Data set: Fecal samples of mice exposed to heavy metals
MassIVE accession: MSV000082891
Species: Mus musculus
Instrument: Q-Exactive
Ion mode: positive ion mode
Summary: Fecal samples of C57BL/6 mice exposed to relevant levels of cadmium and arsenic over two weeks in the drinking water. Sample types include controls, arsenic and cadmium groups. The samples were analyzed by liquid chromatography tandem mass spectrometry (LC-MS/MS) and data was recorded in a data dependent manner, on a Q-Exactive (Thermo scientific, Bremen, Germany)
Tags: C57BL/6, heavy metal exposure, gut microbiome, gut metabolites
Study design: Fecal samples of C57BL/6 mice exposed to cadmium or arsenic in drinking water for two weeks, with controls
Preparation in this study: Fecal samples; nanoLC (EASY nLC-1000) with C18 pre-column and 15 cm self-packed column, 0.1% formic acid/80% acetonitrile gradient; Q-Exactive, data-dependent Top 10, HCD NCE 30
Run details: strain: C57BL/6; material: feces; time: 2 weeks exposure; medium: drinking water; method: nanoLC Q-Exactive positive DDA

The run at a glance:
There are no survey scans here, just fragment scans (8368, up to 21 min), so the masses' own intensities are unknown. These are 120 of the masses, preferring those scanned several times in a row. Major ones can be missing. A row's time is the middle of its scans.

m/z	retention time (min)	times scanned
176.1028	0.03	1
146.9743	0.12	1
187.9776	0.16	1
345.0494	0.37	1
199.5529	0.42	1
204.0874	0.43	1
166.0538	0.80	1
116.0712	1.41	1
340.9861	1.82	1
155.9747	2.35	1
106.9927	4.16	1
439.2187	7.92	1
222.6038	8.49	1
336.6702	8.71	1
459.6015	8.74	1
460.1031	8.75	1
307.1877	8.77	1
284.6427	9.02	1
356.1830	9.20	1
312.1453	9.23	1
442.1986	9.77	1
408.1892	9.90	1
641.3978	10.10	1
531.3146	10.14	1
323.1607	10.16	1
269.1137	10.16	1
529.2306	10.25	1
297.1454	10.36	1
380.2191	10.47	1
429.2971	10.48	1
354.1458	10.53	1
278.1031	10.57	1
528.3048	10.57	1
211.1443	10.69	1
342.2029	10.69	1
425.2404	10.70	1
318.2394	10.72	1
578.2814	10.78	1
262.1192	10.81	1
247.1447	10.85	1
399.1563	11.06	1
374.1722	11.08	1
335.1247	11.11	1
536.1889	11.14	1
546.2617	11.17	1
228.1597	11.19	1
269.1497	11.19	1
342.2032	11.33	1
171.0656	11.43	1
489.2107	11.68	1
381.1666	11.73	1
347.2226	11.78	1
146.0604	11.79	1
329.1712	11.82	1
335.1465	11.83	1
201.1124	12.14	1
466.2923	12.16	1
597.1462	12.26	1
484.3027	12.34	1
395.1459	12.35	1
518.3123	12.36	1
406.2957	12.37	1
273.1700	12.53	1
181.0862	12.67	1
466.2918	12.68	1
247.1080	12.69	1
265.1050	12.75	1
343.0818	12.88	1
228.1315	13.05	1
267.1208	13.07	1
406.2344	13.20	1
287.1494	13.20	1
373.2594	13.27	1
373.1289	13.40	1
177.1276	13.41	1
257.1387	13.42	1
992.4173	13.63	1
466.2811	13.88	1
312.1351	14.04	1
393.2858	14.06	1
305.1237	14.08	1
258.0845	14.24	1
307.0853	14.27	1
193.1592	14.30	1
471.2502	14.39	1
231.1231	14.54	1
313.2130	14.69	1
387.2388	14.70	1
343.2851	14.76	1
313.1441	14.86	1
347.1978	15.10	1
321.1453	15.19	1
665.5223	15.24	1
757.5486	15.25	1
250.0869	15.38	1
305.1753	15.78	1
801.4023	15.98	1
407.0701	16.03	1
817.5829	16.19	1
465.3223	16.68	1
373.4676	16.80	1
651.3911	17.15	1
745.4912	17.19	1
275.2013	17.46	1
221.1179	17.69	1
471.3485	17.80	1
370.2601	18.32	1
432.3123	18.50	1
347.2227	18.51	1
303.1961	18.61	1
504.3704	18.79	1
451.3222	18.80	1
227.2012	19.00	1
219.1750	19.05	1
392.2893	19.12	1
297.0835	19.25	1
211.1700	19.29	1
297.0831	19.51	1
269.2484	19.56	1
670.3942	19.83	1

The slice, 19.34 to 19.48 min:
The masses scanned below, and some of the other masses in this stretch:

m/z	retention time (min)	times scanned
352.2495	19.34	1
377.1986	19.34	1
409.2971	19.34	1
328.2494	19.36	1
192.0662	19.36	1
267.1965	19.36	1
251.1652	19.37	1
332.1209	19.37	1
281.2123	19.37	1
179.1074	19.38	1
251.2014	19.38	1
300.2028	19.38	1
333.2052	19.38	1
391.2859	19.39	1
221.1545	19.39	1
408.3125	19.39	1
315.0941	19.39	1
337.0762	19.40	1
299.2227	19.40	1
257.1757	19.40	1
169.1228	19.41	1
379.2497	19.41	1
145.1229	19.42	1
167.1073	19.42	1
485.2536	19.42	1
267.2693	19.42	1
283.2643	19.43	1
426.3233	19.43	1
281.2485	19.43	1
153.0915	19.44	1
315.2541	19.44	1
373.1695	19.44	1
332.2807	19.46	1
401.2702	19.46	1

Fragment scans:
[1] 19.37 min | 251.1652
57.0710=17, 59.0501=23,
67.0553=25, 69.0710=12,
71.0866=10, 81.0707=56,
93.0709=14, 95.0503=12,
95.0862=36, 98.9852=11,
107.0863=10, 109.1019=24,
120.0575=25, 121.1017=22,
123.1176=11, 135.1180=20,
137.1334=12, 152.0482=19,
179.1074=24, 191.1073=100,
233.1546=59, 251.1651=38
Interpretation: C15H23O3+; most likely C15H22O3 as [M+H]+. No structure assigned.
Peak formulas, by exact mass:
- m/z 251.1651 C15H23O3+ precursor
- m/z 233.1546 C15H21O2+ loss of H2O
- m/z 191.1073 C12H15O2+ loss of C3H8O
- m/z 179.1074 C11H15O2+ loss of C4H8O
- m/z 152.0482 C8H8O3+•
- m/z 137.1334 C10H17+
- m/z 135.1180 C10H15+
- m/z 123.1176 C9H15+
- m/z 121.1017 C9H13+
- m/z 120.0575 C8H8O+•
- m/z 109.1019 C8H13+
- m/z 107.0863 C8H11+
- m/z 95.0862 C7H11+
- m/z 95.0503 C6H7O+
- m/z 93.0709 C7H9+
- m/z 81.0707 C6H9+
- m/z 71.0866 C5H11+
- m/z 69.0710 C5H9+
- m/z 67.0553 C5H7+
- m/z 59.0501 C3H7O+
- m/z 57.0710 C4H9+

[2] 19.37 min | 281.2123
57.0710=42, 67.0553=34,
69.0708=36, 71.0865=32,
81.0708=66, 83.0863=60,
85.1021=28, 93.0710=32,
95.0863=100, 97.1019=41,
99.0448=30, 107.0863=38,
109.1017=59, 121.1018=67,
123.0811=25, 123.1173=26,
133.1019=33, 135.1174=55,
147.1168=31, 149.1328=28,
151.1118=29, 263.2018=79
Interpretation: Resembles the [M+H-H2O]+ spectrum of FA 16:1 (m/z 237.2213); the precursor differs by +CO2. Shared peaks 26, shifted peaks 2. Ion formula C17H29O3+. Reads as a carboxyl group added. Treat the relationship as a lead only.
Peak formulas, by exact mass:
- m/z 263.2018 C17H27O2+ loss of H2O
- m/z 149.1328 C11H17+
- m/z 135.1174 C10H15+
- m/z 133.1019 C10H13+
- m/z 123.1173 C9H15+
- m/z 123.0811 C8H11O+
- m/z 121.1018 C9H13+
- m/z 109.1017 C8H13+
- m/z 107.0863 C8H11+
- m/z 99.0448 C5H7O2+
- m/z 97.1019 C7H13+
- m/z 95.0863 C7H11+
- m/z 93.0710 C7H9+
- m/z 85.1021 C6H13+
- m/z 83.0863 C6H11+
- m/z 81.0708 C6H9+
- m/z 71.0865 C5H11+
- m/z 69.0708 C5H9+
- m/z 67.0553 C5H7+
- m/z 57.0710 C4H9+

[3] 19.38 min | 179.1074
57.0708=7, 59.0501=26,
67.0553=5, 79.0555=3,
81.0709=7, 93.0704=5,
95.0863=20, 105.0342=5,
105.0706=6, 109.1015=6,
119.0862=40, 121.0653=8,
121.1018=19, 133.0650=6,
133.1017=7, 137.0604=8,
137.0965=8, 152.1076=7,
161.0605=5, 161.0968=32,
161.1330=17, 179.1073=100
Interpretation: The ion is C11H15O2+.
Peak formulas, by exact mass:
- m/z 179.1073 C11H15O2+ precursor
- m/z 161.0968 C11H13O+ loss of H2O
- m/z 137.0965 C9H13O+ loss of C2H2O
- m/z 137.0604 C8H9O2+ loss of C3H6
- m/z 133.1017 C10H13+ loss of CH2O2
- m/z 133.0650 C9H9O+ loss of C2H6O
- m/z 121.1018 C9H13+ loss of C2H2O2
- m/z 121.0653 C8H9O+ loss of C3H6O
- m/z 119.0862 C9H11+ loss of C2H4O2
- m/z 109.1015 C8H13+ loss of C3H2O2
- m/z 105.0706 C8H9+ loss of C3H6O2
- m/z 105.0342 C7H5O+ loss of C4H10O
- m/z 95.0863 C7H11+ loss of C4H4O2
- m/z 93.0704 C7H9+ loss of C4H6O2
- m/z 81.0709 C6H9+ loss of C5H6O2
- m/z 79.0555 C6H7+
- m/z 67.0553 C5H7+
- m/z 59.0501 C3H7O+
- m/z 57.0708 C4H9+

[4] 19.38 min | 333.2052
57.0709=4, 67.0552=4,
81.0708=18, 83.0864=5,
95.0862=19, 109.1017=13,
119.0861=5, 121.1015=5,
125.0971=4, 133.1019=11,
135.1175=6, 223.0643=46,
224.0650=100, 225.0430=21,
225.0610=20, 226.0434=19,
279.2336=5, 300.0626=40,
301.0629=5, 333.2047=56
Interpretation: Low-mass fragments fit 135.1175 C10H15+, 133.1019 C10H13+, 109.1017 C8H13+, 95.0862 C7H11+, 81.0708 C6H9+.

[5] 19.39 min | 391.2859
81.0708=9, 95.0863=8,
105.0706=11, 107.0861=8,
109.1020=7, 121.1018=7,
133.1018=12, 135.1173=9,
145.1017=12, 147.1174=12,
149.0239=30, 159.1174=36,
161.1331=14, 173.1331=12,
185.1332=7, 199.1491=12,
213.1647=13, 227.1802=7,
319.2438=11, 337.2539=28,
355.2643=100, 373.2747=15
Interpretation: C24H39O4+; most likely C24H38O4 as [M+H]+. No structure assigned.
Candidates for C24H38O4 [M+H]+, with the chance of each:
- CC(CCC(=O)O)C1CCC2C3CC(=O)C4CC(O)CCC4(C)C3CCC12C: 0.09
- 3beta,7beta-Dihydroxychol-5-en-24-oic Acid, CC(CCC(=O)O)C1CCC2C3C(O)C=C4CC(O)CCC4(C)C3CCC12C: 0.05
- none of these: 0.86
Peak formulas, by exact mass:
- m/z 373.2747 C24H37O3+ loss of H2O
- m/z 355.2643 C24H35O2+ loss of 2 H2O
- m/z 337.2539 C24H33O+ loss of 3 H2O
- m/z 319.2438 C24H31+
- m/z 227.1802 C17H23+
- m/z 213.1647 C16H21+
- m/z 199.1491 C15H19+
- m/z 185.1332 C14H17+
- m/z 173.1331 C13H17+
- m/z 161.1331 C12H17+
- m/z 159.1174 C12H15+
- m/z 149.0239 C8H5O3+
- m/z 147.1174 C11H15+
- m/z 145.1017 C11H13+
- m/z 135.1173 C10H15+
- m/z 133.1018 C10H13+
- m/z 121.1018 C9H13+
- m/z 109.1020 C8H13+
- m/z 107.0861 C8H11+
- m/z 105.0706 C8H9+
- m/z 95.0863 C7H11+
- m/z 81.0708 C6H9+

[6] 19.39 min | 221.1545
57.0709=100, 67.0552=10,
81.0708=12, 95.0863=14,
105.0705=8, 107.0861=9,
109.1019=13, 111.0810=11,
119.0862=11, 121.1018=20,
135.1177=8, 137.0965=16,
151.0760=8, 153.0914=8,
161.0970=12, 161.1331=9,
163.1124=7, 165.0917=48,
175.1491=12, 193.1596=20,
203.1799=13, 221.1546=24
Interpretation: The ion is C14H21O2+.
Peak formulas, by exact mass:
- m/z 221.1546 C14H21O2+ precursor
- m/z 193.1596 C13H21O+ loss of CO
- m/z 175.1491 C13H19+ loss of CH2O2
- m/z 165.0917 C10H13O2+ loss of C4H8
- m/z 163.1124 C11H15O+ loss of C3H6O
- m/z 161.1331 C12H17+ loss of C2H4O2
- m/z 161.0970 C11H13O+ loss of C3H8O
- m/z 153.0914 C9H13O2+ loss of C5H8
- m/z 151.0760 C9H11O2+ loss of C5H10
- m/z 137.0965 C9H13O+ loss of C5H8O
- m/z 135.1177 C10H15+ loss of C4H6O2
- m/z 121.1018 C9H13+
- m/z 119.0862 C9H11+
- m/z 111.0810 C7H11O+
- m/z 109.1019 C8H13+
- m/z 107.0861 C8H11+
- m/z 105.0705 C8H9+
- m/z 95.0863 C7H11+
- m/z 81.0708 C6H9+
- m/z 67.0552 C5H7+
- m/z 57.0709 C4H9+

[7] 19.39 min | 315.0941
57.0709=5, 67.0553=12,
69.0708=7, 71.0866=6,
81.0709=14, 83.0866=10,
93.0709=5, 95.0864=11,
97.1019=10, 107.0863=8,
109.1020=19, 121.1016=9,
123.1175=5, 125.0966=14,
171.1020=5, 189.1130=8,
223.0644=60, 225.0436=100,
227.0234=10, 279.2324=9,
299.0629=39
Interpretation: Reads as siloxane background ion.

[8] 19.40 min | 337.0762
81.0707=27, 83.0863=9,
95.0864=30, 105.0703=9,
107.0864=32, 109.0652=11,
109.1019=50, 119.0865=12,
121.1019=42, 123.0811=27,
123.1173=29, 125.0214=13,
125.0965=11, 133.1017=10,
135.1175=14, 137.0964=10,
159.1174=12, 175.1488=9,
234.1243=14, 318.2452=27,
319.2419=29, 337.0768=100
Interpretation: Low-mass fragments fit 159.1174 C12H15+, 135.1175 C10H15+, 133.1017 C10H13+, 123.1173 C9H15+, 123.0811 C8H11O+, 121.1019 C9H13+, 119.0865 C9H11+, 109.1019 C8H13+, 107.0864 C8H11+, 105.0703 C8H9+, 95.0864 C7H11+, 83.0863 C6H11+, 81.0707 C6H9+. Ranked ion formulas (unconfirmed): C18H19Cl2O2+, score 0.24; C12H17O11+, score 0.11.

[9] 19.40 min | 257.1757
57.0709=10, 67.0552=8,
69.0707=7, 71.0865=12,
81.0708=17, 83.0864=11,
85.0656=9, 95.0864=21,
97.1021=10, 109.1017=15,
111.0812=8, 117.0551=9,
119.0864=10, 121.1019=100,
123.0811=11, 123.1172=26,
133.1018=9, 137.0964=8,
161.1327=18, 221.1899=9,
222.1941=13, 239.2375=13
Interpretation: C14H25O4+; most likely C14H24O4 as [M+H]+. No structure assigned.
Peak formulas, by exact mass:
- m/z 161.1327 C12H17+
- m/z 137.0964 C9H13O+
- m/z 133.1018 C10H13+
- m/z 123.1172 C9H15+
- m/z 123.0811 C8H11O+
- m/z 121.1019 C9H13+
- m/z 119.0864 C9H11+
- m/z 117.0551 C5H9O3+
- m/z 111.0812 C7H11O+
- m/z 109.1017 C8H13+
- m/z 97.1021 C7H13+
- m/z 95.0864 C7H11+
- m/z 85.0656 C5H9O+
- m/z 83.0864 C6H11+
- m/z 81.0708 C6H9+
- m/z 71.0865 C5H11+
- m/z 69.0707 C5H9+
- m/z 67.0552 C5H7+
- m/z 57.0709 C4H9+

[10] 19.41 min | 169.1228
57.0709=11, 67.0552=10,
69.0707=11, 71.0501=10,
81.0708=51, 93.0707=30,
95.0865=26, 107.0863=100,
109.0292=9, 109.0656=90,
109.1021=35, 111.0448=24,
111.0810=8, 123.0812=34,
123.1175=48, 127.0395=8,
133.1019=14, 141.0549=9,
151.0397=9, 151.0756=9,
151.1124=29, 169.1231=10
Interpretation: C10H17O2+; most likely C10H16O2 as [M+H]+. No structure assigned.
Candidates for C10H16O2 [M+H]+, with the chance of each:
- diosphenol, CC1=C(O)C(=O)C(C(C)C)CC1: 0.11
- Geranic acid, CC(C)=CCCC(C)=CC(=O)O: 0.05
- Massoia lactone, CCCCCC1CC=CC(=O)O1: 0.04
- none of these: 0.80
Peak formulas, by exact mass:
- m/z 169.1231 C10H17O2+ precursor
- m/z 151.1124 C10H15O+ loss of H2O
- m/z 133.1019 C10H13+ loss of 2 H2O
- m/z 123.1175 C9H15+ loss of CH2O2
- m/z 123.0812 C8H11O+ loss of C2H6O
- m/z 111.0810 C7H11O+ loss of C3H6O
- m/z 111.0448 C6H7O2+ loss of C4H10
- m/z 109.1021 C8H13+ loss of C2H4O2
- m/z 109.0656 C7H9O+ loss of C3H8O
- m/z 107.0863 C8H11+ loss of C2H6O2
- m/z 95.0865 C7H11+ loss of C3H6O2
- m/z 93.0707 C7H9+ loss of C3H8O2
- m/z 81.0708 C6H9+ loss of C4H8O2
- m/z 71.0501 C4H7O+ loss of C6H10O
- m/z 69.0707 C5H9+
- m/z 67.0552 C5H7+
- m/z 57.0709 C4H9+

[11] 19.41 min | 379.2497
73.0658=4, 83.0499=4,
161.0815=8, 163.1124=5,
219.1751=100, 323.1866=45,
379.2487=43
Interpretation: Ion formula probably C22H35O5+.
Peak formulas, by exact mass:
- m/z 379.2487 C22H35O5+ precursor
- m/z 323.1866 C18H27O5+ loss of C4H8
- m/z 219.1751 C15H23O+
- m/z 163.1124 C11H15O+
- m/z 161.0815 C7H13O4+
- m/z 83.0499 C5H7O+
- m/z 73.0658 C4H9O+

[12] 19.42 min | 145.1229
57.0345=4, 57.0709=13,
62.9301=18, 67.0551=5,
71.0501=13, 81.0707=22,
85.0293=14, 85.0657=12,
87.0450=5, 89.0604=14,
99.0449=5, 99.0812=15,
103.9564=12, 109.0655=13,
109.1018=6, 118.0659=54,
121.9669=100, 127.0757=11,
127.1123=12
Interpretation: C8H17O2+; most likely C8H16O2 as [M+H]+. No structure assigned. Much of the strong signal is not assigned to this ion.

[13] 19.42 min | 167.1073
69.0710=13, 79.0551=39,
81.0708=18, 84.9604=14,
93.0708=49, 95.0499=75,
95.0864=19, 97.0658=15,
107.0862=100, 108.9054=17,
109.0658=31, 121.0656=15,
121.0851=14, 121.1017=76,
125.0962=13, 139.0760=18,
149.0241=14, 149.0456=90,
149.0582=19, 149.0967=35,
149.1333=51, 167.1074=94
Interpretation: The ion is C10H15O2+.
Peak formulas, by exact mass:
- m/z 167.1074 C10H15O2+ precursor
- m/z 149.0967 C10H13O+ loss of H2O
- m/z 139.0760 C8H11O2+ loss of C2H4
- m/z 125.0962 C8H13O+ loss of C2H2O
- m/z 121.1017 C9H13+ loss of CH2O2
- m/z 121.0656 C8H9O+ loss of C2H6O
- m/z 109.0658 C7H9O+ loss of C3H6O
- m/z 107.0862 C8H11+ loss of C2H4O2
- m/z 97.0658 C6H9O+ loss of C4H6O
- m/z 95.0864 C7H11+ loss of C3H4O2
- m/z 95.0499 C6H7O+ loss of C4H8O
- m/z 93.0708 C7H9+ loss of C3H6O2
- m/z 81.0708 C6H9+ loss of C4H6O2
- m/z 79.0551 C6H7+ loss of C4H8O2
- m/z 69.0710 C5H9+ loss of C5H6O2

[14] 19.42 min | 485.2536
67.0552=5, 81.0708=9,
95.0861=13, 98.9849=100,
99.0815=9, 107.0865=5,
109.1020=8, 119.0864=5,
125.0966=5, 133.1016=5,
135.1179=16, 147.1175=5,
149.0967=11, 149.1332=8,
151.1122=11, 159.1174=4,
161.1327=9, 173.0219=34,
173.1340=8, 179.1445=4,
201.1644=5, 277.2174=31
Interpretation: Low-mass fragments fit 173.1340 C13H17+, 161.1327 C12H17+, 149.1332 C11H17+, 135.1179 C10H15+, 133.1016 C10H13+, 119.0864 C9H11+, 109.1020 C8H13+, 107.0865 C8H11+, 99.0815 C6H11O+, 95.0861 C7H11+, 81.0708 C6H9+. Ranked ion formulas (unconfirmed): C26H38NaO7+, score 0.13.

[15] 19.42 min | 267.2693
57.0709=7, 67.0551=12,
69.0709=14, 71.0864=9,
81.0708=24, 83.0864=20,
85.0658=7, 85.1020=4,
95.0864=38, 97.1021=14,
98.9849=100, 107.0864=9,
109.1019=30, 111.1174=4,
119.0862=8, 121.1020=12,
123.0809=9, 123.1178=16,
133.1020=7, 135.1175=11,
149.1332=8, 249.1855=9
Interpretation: C18H35O+; most likely C18H34O as [M+H]+. No structure assigned.
Peak formulas, by exact mass:
- m/z 135.1175 C10H15+
- m/z 123.1178 C9H15+
- m/z 121.1020 C9H13+
- m/z 111.1174 C8H15+
- m/z 109.1019 C8H13+
- m/z 107.0864 C8H11+
- m/z 97.1021 C7H13+
- m/z 95.0864 C7H11+
- m/z 85.1020 C6H13+
- m/z 85.0658 C5H9O+
- m/z 83.0864 C6H11+
- m/z 81.0708 C6H9+
- m/z 71.0864 C5H11+
- m/z 69.0709 C5H9+
- m/z 67.0551 C5H7+
- m/z 57.0709 C4H9+

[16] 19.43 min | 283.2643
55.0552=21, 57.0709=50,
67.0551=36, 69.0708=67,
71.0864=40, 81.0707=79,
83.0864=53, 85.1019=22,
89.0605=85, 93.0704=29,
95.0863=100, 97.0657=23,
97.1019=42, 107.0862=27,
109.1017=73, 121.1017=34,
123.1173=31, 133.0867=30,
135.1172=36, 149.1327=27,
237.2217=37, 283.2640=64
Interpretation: The ion is C18H35O2+.
Peak formulas, by exact mass:
- m/z 283.2640 C18H35O2+ precursor
- m/z 237.2217 C16H29O+ loss of C2H6O
- m/z 149.1327 C11H17+
- m/z 135.1172 C10H15+
- m/z 123.1173 C9H15+
- m/z 121.1017 C9H13+
- m/z 109.1017 C8H13+
- m/z 107.0862 C8H11+
- m/z 97.1019 C7H13+
- m/z 97.0657 C6H9O+
- m/z 95.0863 C7H11+
- m/z 93.0704 C7H9+
- m/z 85.1019 C6H13+
- m/z 83.0864 C6H11+
- m/z 81.0707 C6H9+
- m/z 71.0864 C5H11+
- m/z 69.0708 C5H9+
- m/z 67.0551 C5H7+
- m/z 57.0709 C4H9+
- m/z 55.0552 C4H7+

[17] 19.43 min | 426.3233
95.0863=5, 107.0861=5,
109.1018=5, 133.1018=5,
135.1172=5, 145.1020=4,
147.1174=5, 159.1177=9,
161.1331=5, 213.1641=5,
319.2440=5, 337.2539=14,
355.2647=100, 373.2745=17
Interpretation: [M+NH4]+, C24H40O5, OC(=O)CCC(C)C1CCC2C3C(O)CC4CC(O)CCC4(C)C3CC(O)C12C, cholic acid [level 2].
Peak formulas, by exact mass:
- m/z 373.2745 C24H37O3+ loss of 2 H2O + NH3
- m/z 355.2647 C24H35O2+
- m/z 337.2539 C24H33O+
- m/z 213.1641 C16H21+
- m/z 161.1331 C12H17+
- m/z 159.1177 C12H15+
- m/z 147.1174 C11H15+
- m/z 145.1020 C11H13+
- m/z 135.1172 C10H15+
- m/z 133.1018 C10H13+
- m/z 109.1018 C8H13+
- m/z 107.0861 C8H11+
- m/z 95.0863 C7H11+

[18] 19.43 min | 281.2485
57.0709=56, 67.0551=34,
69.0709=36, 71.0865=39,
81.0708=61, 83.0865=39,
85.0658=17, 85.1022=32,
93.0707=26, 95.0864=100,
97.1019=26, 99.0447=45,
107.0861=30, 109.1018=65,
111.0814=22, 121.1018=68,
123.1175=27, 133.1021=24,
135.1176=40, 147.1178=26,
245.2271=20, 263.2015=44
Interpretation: The ion is C18H33O2+.
Peak formulas, by exact mass:
- m/z 245.2271 C18H29+ loss of 2 H2O
- m/z 147.1178 C11H15+
- m/z 135.1176 C10H15+
- m/z 133.1021 C10H13+
- m/z 123.1175 C9H15+
- m/z 121.1018 C9H13+
- m/z 111.0814 C7H11O+
- m/z 109.1018 C8H13+
- m/z 107.0861 C8H11+
- m/z 99.0447 C5H7O2+
- m/z 97.1019 C7H13+
- m/z 95.0864 C7H11+
- m/z 93.0707 C7H9+
- m/z 85.1022 C6H13+
- m/z 85.0658 C5H9O+
- m/z 83.0865 C6H11+
- m/z 81.0708 C6H9+
- m/z 71.0865 C5H11+
- m/z 69.0709 C5H9+
- m/z 67.0551 C5H7+
- m/z 57.0709 C4H9+

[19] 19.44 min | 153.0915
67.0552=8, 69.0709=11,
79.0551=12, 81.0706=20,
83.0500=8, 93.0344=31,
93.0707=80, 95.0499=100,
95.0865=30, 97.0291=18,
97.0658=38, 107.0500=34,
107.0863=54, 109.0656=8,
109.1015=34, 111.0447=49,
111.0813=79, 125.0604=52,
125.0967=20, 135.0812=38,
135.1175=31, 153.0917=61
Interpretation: The ion is C9H13O2+.
Peak formulas, by exact mass:
- m/z 153.0917 C9H13O2+ precursor
- m/z 135.0812 C9H11O+ loss of H2O
- m/z 125.0967 C8H13O+ loss of CO
- m/z 125.0604 C7H9O2+ loss of C2H4
- m/z 111.0813 C7H11O+ loss of C2H2O
- m/z 111.0447 C6H7O2+ loss of C3H6
- m/z 109.1015 C8H13+ loss of CO2
- m/z 109.0656 C7H9O+ loss of C2H4O
- m/z 107.0863 C8H11+ loss of CH2O2
- m/z 107.0500 C7H7O+ loss of C2H6O
- m/z 97.0658 C6H9O+ loss of C3H4O
- m/z 97.0291 C5H5O2+ loss of C4H8
- m/z 95.0865 C7H11+ loss of C2H2O2
- m/z 95.0499 C6H7O+ loss of C3H6O
- m/z 93.0707 C7H9+ loss of C2H4O2
- m/z 93.0344 C6H5O+ loss of C3H8O
- m/z 83.0500 C5H7O+ loss of C4H6O
- m/z 81.0706 C6H9+ loss of C3H4O2
- m/z 79.0551 C6H7+ loss of C3H6O2
- m/z 69.0709 C5H9+ loss of C4H4O2
- m/z 67.0552 C5H7+ loss of C4H6O2

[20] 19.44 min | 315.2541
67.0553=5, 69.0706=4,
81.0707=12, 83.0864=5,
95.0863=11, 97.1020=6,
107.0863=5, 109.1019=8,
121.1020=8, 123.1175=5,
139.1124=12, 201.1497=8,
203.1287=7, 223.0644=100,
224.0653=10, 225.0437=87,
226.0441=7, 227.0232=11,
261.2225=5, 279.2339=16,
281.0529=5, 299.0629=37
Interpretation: The ion is C18H35O4+. Much of the strong signal is not assigned to this ion.

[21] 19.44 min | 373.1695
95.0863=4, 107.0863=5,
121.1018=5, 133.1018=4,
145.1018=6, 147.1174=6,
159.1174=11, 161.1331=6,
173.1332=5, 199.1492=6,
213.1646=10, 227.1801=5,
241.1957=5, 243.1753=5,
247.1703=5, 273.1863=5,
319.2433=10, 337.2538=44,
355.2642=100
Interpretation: Low-mass fragments fit 161.1331 C12H17+, 159.1174 C12H15+, 147.1174 C11H15+, 145.1018 C11H13+.

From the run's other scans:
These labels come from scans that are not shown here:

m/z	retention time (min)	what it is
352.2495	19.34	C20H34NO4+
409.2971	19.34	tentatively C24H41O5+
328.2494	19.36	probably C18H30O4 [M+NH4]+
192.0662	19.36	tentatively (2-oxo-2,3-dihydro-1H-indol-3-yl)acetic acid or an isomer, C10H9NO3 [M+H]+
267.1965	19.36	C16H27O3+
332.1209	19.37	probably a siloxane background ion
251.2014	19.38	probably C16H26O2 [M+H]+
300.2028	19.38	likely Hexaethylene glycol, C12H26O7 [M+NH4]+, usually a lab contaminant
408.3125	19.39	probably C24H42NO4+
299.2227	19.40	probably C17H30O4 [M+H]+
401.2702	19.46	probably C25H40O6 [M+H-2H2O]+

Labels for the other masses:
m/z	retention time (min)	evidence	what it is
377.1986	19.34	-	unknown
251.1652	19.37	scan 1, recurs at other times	probably C15H22O3 [M+H]+ (perhaps background, or a peak's tail)
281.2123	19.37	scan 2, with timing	probably [M+H-H2O]+ of the molecule that gives 299.2227 (C17H30O4)
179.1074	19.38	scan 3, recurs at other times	C11H15O2+ (perhaps background, or a peak's tail)
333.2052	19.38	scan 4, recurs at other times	unknown (perhaps background, or a peak's tail)
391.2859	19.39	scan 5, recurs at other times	probably C24H38O4 [M+H]+ (perhaps background, or a peak's tail)
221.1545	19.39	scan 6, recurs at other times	C14H21O2+ (perhaps background, or a peak's tail)
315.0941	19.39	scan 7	probably a siloxane background ion
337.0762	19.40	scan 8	unknown
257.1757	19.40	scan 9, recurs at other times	probably C14H24O4 [M+H]+ (perhaps background, or a peak's tail)
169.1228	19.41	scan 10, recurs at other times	probably C10H16O2 [M+H]+ (perhaps background, or a peak's tail)
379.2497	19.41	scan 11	tentatively C22H35O5+
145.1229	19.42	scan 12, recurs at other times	probably C8H16O2 [M+H]+ (the spectrum may be mixed) (perhaps background, or a peak's tail)
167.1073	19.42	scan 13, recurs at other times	C10H15O2+ (perhaps background, or a peak's tail)
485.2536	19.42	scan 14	unknown
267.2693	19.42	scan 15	probably C18H34O [M+H]+
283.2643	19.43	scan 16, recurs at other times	C18H35O2+ (perhaps background, or a peak's tail)
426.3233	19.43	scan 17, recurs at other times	putatively cholic acid, C24H40O5 [M+NH4]+ (perhaps background, or a peak's tail)
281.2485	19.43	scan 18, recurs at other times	C18H33O2+ (perhaps background, or a peak's tail)
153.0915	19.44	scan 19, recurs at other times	C9H13O2+ (perhaps background, or a peak's tail)
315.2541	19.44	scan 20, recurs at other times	probably C18H35O4+ (the spectrum may be mixed) (perhaps background, or a peak's tail)
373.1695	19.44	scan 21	unknown
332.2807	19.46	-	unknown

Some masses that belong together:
- At 19.40 min, 2 masses probably come from one molecule, C17H30O4: 299.2227 [M+H]+ and 281.2123 [M+H-H2O]+.